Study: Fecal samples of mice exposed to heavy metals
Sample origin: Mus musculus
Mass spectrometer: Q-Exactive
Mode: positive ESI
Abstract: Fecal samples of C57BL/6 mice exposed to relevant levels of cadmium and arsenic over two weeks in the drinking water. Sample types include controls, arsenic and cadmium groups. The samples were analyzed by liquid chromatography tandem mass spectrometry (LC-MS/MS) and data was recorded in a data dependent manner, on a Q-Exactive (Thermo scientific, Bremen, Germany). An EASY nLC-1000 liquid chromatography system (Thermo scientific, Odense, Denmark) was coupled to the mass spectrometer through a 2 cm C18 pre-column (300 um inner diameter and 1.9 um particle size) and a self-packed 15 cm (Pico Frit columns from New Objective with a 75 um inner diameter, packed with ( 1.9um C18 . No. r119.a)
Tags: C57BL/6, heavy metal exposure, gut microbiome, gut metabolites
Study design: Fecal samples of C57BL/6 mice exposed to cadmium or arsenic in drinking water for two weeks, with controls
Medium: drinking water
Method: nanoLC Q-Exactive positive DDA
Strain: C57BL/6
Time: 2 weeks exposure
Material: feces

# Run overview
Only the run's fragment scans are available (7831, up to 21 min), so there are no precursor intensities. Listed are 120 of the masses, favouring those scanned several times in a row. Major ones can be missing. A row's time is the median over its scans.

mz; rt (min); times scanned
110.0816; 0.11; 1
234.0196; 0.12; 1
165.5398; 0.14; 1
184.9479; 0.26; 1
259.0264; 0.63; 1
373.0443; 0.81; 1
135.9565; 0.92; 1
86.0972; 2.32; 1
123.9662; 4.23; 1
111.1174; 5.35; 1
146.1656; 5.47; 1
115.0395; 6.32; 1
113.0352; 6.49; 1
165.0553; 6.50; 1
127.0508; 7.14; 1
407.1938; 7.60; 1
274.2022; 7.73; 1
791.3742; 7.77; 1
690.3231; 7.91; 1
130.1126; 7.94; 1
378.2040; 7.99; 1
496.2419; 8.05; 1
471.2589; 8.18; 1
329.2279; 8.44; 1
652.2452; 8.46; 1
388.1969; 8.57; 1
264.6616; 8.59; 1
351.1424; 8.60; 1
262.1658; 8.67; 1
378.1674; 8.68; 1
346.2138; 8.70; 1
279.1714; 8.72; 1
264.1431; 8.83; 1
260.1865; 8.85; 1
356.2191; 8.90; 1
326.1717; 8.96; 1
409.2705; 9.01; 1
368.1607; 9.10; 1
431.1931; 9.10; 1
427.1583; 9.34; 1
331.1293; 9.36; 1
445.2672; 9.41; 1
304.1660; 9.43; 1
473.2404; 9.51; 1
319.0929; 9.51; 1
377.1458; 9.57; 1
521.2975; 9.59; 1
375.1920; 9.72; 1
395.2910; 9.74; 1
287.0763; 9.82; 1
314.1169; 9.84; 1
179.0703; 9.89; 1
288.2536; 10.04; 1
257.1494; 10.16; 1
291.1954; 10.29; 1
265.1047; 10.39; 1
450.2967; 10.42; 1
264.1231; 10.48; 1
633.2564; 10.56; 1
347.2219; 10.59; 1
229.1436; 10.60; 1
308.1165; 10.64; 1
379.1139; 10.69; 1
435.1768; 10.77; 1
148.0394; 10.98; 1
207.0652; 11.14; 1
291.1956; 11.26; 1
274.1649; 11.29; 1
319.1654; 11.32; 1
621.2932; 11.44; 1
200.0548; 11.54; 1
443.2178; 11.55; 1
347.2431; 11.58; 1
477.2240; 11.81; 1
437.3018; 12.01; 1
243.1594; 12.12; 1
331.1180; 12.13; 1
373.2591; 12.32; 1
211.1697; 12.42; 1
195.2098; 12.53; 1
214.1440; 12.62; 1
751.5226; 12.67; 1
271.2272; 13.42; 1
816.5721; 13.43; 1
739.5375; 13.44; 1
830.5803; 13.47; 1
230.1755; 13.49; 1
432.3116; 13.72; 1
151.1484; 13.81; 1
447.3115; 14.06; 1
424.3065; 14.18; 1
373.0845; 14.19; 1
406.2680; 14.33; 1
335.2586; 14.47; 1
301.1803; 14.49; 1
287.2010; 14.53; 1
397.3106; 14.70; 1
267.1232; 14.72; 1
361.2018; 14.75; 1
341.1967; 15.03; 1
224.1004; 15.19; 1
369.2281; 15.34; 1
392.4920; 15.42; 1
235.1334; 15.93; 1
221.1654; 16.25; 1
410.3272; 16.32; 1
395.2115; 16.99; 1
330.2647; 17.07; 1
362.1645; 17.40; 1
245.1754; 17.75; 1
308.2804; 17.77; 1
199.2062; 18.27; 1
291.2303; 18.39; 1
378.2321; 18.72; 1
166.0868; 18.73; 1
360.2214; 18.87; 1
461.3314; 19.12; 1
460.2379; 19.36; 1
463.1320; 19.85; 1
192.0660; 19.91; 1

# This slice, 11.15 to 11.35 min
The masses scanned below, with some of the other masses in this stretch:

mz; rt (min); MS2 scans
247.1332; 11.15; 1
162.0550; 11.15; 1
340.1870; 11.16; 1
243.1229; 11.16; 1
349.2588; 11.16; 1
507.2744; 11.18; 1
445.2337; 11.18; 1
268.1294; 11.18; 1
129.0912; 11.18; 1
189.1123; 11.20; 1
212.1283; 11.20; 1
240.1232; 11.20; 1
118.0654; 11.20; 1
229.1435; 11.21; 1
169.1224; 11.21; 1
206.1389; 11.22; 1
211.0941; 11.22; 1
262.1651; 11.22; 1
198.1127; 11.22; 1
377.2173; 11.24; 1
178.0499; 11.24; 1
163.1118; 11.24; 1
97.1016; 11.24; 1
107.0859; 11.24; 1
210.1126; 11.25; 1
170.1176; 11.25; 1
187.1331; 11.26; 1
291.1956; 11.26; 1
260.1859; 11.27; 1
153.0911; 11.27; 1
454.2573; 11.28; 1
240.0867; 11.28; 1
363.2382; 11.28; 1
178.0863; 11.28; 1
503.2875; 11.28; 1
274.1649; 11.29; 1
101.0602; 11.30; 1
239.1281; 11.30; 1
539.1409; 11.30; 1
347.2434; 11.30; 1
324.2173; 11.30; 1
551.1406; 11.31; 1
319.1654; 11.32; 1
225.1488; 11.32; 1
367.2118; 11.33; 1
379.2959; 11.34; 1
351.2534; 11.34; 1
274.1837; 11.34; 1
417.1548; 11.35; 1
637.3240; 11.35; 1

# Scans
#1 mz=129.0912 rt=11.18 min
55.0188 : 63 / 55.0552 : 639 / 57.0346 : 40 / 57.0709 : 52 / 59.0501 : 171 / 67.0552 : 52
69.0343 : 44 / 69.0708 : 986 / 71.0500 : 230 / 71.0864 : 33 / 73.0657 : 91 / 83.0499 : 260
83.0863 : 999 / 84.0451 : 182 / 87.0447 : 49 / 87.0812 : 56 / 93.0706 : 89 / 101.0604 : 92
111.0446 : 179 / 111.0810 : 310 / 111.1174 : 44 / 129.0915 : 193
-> Fragments: 83.0863 C6H11+, 69.0708 C5H9+, 55.0552 C4H7+. Likely formula C7H12O2 ([M+H]+, ion C7H13O2+). (p = 0.90)

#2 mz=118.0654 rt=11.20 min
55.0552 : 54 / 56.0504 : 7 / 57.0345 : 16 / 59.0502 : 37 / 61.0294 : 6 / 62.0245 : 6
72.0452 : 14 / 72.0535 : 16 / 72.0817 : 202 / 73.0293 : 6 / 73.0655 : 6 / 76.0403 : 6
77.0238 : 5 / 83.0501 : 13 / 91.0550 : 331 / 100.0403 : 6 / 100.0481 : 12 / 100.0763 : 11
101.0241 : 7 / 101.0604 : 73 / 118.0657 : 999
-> Mass differences fit HCN to 91.0550. Ion formula C8H8N+; adduct and structure open. Possibly formed in the source.

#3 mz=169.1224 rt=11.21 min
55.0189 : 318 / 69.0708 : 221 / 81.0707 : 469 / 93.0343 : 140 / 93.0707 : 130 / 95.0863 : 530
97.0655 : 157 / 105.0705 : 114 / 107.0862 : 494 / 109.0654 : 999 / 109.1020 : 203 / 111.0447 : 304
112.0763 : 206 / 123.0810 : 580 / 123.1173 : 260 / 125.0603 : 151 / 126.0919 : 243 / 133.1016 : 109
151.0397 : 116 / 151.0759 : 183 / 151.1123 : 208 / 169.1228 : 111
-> Likely formula C10H16O2 ([M+H]+, ion C10H17O2+). (p = 0.93).
Ranked candidates for C10H16O2 [M+H]+:
- 5% diosphenol, CC1=C(O)C(=O)C(C(C)C)CC1
- 5% Geranic acid, CC(C)=CCCC(C)=CC(=O)O
- 4% Massoia lactone, CCCCCC1CC=CC(=O)O1
- 86% not listed

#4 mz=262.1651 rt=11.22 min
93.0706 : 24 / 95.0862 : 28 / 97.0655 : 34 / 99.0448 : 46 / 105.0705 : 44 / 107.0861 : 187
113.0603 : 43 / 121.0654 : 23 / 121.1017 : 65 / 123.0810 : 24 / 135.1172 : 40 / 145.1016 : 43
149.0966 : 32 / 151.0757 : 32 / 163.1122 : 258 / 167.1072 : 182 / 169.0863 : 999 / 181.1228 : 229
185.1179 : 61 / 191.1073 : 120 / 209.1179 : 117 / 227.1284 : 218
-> Fragments: 227.1284 C12H19O4+, 181.1228 C11H17O2+, 169.0863 C9H13O3+, 163.1122 C11H15O+. Likely formula C12H20O5 ([M+NH4]+, ion C12H24NO5+). (p = 0.98)

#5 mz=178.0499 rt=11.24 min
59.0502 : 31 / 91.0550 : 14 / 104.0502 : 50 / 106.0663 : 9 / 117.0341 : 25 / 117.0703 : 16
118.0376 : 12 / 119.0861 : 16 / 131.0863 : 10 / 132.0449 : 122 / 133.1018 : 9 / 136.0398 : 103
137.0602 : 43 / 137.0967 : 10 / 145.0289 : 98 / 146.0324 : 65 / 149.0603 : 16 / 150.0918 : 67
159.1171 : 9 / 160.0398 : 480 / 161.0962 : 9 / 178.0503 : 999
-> Likely formula C9H7NO3 ([M+H]+, ion C9H8NO3+). (p = 0.86)

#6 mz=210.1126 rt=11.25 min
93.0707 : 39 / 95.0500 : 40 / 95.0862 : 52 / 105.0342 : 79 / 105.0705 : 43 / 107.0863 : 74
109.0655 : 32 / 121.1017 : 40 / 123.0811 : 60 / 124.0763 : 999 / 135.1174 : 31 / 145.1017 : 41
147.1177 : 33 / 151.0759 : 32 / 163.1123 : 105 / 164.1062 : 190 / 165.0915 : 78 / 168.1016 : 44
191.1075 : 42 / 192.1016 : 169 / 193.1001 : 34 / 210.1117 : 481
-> Likely formula C11H15NO3 ([M+H]+, ion C11H16NO3+). (p = 0.79)

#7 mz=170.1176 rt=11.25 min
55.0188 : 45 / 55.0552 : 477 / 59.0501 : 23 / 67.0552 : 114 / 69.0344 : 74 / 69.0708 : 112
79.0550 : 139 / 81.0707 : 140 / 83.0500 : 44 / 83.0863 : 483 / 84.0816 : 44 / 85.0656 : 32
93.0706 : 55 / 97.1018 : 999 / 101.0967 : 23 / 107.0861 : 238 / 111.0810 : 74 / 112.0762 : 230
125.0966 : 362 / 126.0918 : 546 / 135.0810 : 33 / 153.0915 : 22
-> Assigned ions: 126.0918 C7H12NO+, 97.1018 C7H13+, 83.0863 C6H11+. Tentative composition C9H16NO2+. (p = 0.84)

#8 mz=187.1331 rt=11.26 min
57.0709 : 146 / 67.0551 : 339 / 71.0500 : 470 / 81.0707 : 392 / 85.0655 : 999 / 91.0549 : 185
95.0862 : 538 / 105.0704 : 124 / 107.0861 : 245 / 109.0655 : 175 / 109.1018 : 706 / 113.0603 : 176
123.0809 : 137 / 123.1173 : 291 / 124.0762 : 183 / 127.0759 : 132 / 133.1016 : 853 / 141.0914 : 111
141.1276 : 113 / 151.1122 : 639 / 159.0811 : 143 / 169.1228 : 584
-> Fragments: 169.1228 C10H17O2+, 151.1122 C10H15O+, 133.1016 C10H13+, 109.1018 C8H13+, 95.0862 C7H11+, 85.0655 C5H9O+. Ion formula C10H19O3+; adduct and structure open. (p = 0.94)

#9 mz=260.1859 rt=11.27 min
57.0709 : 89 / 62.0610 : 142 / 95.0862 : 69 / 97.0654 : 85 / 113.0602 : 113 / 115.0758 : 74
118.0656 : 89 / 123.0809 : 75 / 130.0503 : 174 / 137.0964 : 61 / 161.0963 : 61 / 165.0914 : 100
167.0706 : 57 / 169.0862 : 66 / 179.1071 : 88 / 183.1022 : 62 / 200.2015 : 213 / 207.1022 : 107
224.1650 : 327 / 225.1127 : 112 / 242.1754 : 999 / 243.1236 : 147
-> Fragments: 242.1754 C13H24NO3+, 224.1650 C13H22NO2+, 130.0503 C5H8NO3+, 62.0610 C2H8NO+. Ion formula C13H26NO4+; adduct and structure open. (p = 0.99)

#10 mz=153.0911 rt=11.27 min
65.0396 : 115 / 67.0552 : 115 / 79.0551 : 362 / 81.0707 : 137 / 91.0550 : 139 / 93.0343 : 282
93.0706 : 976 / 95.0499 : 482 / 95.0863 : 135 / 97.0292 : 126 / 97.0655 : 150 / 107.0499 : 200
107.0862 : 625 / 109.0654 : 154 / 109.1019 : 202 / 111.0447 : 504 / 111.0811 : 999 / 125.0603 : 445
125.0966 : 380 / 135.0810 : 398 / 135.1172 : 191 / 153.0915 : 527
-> Fragments: 111.0811 C7H11O+, 111.0447 C6H7O2+, 107.0862 C8H11+, 93.0706 C7H9+. Ion formula C9H13O2+; adduct and structure open. (p = 1.00)

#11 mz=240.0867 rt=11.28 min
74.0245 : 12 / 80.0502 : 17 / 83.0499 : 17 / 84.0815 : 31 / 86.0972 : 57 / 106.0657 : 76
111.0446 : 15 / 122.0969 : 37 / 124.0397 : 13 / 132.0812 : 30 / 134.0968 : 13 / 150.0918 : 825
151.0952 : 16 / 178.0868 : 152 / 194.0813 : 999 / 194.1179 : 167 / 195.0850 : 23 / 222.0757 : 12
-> Assigned product ions: 194.0813 C10H12NO3+, 178.0868 C10H12NO2+, 150.0918 C9H12NO+, 106.0657 C7H8N+. Likely formula C11H13NO5 ([M+H]+, ion C11H14NO5+). (p = 0.86)

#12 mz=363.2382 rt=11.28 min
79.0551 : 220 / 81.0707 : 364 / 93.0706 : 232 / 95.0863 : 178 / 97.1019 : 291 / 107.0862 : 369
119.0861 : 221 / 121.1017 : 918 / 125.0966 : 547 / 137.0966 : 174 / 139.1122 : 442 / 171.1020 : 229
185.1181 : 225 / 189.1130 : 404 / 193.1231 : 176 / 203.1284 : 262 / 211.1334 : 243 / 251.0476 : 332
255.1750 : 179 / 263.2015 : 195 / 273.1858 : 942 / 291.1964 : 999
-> Likely formula C18H34O7 ([M+H]+, ion C18H35O7+). (p = 0.98)

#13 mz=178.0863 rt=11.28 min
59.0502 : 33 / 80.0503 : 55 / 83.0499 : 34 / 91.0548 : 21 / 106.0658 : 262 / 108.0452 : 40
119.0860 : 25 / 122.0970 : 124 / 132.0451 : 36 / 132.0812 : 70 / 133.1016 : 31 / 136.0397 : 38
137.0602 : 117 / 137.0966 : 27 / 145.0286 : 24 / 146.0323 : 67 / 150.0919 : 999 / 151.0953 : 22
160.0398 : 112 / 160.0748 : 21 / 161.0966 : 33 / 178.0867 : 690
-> Ion formula C10H12NO2+; adduct and structure open. (p = 1.00)

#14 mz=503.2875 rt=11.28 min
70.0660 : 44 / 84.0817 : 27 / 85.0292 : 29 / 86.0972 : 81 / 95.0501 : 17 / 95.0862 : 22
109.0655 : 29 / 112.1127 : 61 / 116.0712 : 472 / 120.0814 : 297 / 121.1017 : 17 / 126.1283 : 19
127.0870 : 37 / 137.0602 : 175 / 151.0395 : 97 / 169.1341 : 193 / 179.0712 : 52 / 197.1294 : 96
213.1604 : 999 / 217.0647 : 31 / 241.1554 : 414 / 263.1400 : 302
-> Ion formula C26H39N4O6+; adduct and structure open. (p = 0.96)

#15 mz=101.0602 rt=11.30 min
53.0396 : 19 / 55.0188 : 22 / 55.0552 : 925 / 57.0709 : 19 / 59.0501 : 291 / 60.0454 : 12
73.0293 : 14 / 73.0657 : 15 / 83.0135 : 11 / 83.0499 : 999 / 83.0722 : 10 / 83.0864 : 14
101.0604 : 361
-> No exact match. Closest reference: a known compound, Cc1cc(O)c(C)o1 ([M+H]+ 113.0597), shifted by -12.0000 (-C). Ion C5H9O2+, neutral C5H8O2. Treat the relationship as a lead only.

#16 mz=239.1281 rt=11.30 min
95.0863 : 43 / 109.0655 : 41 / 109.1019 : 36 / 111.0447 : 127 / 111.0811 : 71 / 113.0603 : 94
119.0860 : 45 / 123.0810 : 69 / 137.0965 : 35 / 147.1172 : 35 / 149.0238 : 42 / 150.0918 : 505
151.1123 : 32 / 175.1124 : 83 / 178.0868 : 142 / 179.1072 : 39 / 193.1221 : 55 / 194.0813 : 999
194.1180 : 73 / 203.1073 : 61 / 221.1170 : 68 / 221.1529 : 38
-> Ion formula C13H19O4+; adduct and structure open. A better scan would help confirm this. Some main peaks are unassigned, so the spectrum may be mixed.

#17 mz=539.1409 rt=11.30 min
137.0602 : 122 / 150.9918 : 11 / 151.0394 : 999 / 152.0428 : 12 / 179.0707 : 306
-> Tentative composition C24H27O14+. (p = 0.65).
Ranked candidates for C24H26O14 [M+H]+:
- 9% Tarenninoside G, COc1cc(C(=O)OC2C(O)C(CO)OC(OC3OC=C(C(=O)O)C4CC=C(C(=O)O)C34)C2O)ccc1O
- 9% Tarenninoside C, COc1cc(C(=O)OCC2OC(OC3OC=C(C(=O)O)C4CC=C(C(=O)O)C34)C(O)C(O)C2O)ccc1O
- 82% not listed

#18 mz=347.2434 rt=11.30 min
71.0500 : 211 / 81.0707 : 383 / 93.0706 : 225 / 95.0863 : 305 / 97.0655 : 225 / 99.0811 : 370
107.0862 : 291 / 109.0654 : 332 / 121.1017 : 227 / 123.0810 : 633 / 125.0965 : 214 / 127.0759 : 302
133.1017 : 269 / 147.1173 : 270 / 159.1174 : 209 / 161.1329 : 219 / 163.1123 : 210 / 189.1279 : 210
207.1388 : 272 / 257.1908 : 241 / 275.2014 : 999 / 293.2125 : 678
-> Assigned product ions: 293.2125 C18H29O3+, 275.2014 C18H27O2+. Likely formula C18H34O6 ([M+H]+, ion C18H35O6+). (p = 0.96) Class: Fatty Acyls.

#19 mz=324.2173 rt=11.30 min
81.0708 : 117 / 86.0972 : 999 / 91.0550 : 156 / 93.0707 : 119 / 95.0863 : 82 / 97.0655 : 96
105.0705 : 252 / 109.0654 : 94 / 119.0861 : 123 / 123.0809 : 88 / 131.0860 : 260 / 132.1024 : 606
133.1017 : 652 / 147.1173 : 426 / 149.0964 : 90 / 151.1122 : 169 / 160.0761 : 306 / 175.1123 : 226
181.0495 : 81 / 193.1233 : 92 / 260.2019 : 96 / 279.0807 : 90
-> C18H29NO4, [M+H]+: JA-L-Ile or an isomer (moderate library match). CCC=CCC1C(=O)CCC1CC(=O)NC(C(=O)O)C(C)CC. Compound class: Organic acids and derivatives > Carboxylic acids and derivatives.

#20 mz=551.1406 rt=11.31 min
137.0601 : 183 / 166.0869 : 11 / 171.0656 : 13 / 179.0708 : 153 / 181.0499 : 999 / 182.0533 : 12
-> Fragments: 181.0499 C9H9O4+, 179.0708 C10H11O3+, 137.0601 C8H9O2+. Ion formula C25H27O14+; adduct and structure open. (p = 0.97)

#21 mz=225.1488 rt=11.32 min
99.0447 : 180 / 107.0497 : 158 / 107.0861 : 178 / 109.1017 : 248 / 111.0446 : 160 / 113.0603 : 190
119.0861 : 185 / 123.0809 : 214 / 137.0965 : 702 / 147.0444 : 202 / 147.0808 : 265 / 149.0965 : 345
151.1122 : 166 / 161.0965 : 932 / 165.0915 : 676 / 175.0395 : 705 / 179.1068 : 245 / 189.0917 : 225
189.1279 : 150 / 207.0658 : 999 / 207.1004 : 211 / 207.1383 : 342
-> Mass differences fit H2O to 207.1383, 2 H2O to 189.1279, C2H6O to 179.1068. Fragment formulas: 165.0915 C10H13O2+, 161.0965 C11H13O+, 149.0965 C10H13O+, 137.0965 C9H13O+. Likely formula C13H20O3 ([M+H]+, ion C13H21O3+). (p = 0.75)

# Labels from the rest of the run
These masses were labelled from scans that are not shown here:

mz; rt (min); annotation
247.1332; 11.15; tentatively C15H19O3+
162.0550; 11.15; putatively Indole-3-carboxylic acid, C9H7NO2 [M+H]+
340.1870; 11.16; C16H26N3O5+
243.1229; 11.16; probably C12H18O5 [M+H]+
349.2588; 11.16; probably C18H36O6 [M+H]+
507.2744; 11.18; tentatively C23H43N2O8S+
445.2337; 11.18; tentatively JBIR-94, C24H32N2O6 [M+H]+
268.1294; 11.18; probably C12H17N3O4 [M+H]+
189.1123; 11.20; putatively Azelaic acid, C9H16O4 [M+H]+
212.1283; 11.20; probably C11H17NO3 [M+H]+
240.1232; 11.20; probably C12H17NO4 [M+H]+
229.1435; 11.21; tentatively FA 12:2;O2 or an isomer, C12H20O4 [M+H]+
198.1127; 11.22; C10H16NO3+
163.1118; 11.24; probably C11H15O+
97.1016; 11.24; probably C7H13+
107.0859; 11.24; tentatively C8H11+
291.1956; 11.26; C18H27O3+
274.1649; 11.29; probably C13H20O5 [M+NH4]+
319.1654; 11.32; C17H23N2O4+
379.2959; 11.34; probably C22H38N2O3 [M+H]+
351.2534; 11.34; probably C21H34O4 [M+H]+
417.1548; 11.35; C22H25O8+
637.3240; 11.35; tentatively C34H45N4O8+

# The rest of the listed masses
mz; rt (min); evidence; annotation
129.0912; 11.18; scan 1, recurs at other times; probably C7H12O2 [M+H]+ (perhaps background, or a peak's tail)
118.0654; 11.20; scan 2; probably C8H8N+
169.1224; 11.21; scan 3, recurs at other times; probably C10H16O2 [M+H]+ (perhaps background, or a peak's tail)
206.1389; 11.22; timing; probably [M+NH4]+ of the molecule that gives 189.1123 (putatively Azelaic acid)
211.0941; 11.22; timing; probably [M+Na]+ of the molecule that gives 189.1123 (putatively Azelaic acid)
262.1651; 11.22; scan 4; probably C12H20O5 [M+NH4]+
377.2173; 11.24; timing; probably [2M+H]+ of the molecule that gives 189.1123 (putatively Azelaic acid)
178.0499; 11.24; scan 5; probably C9H7NO3 [M+H]+
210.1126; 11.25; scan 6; probably C11H15NO3 [M+H]+
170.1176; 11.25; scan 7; tentatively C9H16NO2+
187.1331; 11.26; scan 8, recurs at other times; C10H19O3+ (perhaps background, or a peak's tail)
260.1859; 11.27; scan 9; C13H26NO4+
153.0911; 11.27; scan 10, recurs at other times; C9H13O2+ (perhaps background, or a peak's tail)
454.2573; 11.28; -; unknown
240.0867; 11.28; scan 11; probably C11H13NO5 [M+H]+
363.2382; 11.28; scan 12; probably C18H34O7 [M+H]+
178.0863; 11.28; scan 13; C10H12NO2+
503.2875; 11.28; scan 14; C26H39N4O6+
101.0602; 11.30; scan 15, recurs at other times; probably C5H8O2 [M+H]+ (perhaps background, or a peak's tail)
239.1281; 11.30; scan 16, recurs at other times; probably C13H19O4+ (the spectrum may be mixed) (perhaps background, or a peak's tail)
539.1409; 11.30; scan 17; tentatively C24H27O14+
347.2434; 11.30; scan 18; probably C18H34O6 [M+H]+
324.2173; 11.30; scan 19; tentatively JA-L-Ile or an isomer, C18H29NO4 [M+H]+
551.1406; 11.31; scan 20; C25H27O14+
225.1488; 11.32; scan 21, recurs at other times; probably C13H20O3 [M+H]+ (perhaps background, or a peak's tail)
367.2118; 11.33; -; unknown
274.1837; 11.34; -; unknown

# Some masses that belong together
- At 11.20 min, 4 masses probably come from one molecule, putatively Azelaic acid (C9H16O4): 189.1123 [M+H]+, 211.0941 [M+Na]+, 206.1389 [M+NH4]+ and 377.2173 [2M+H]+.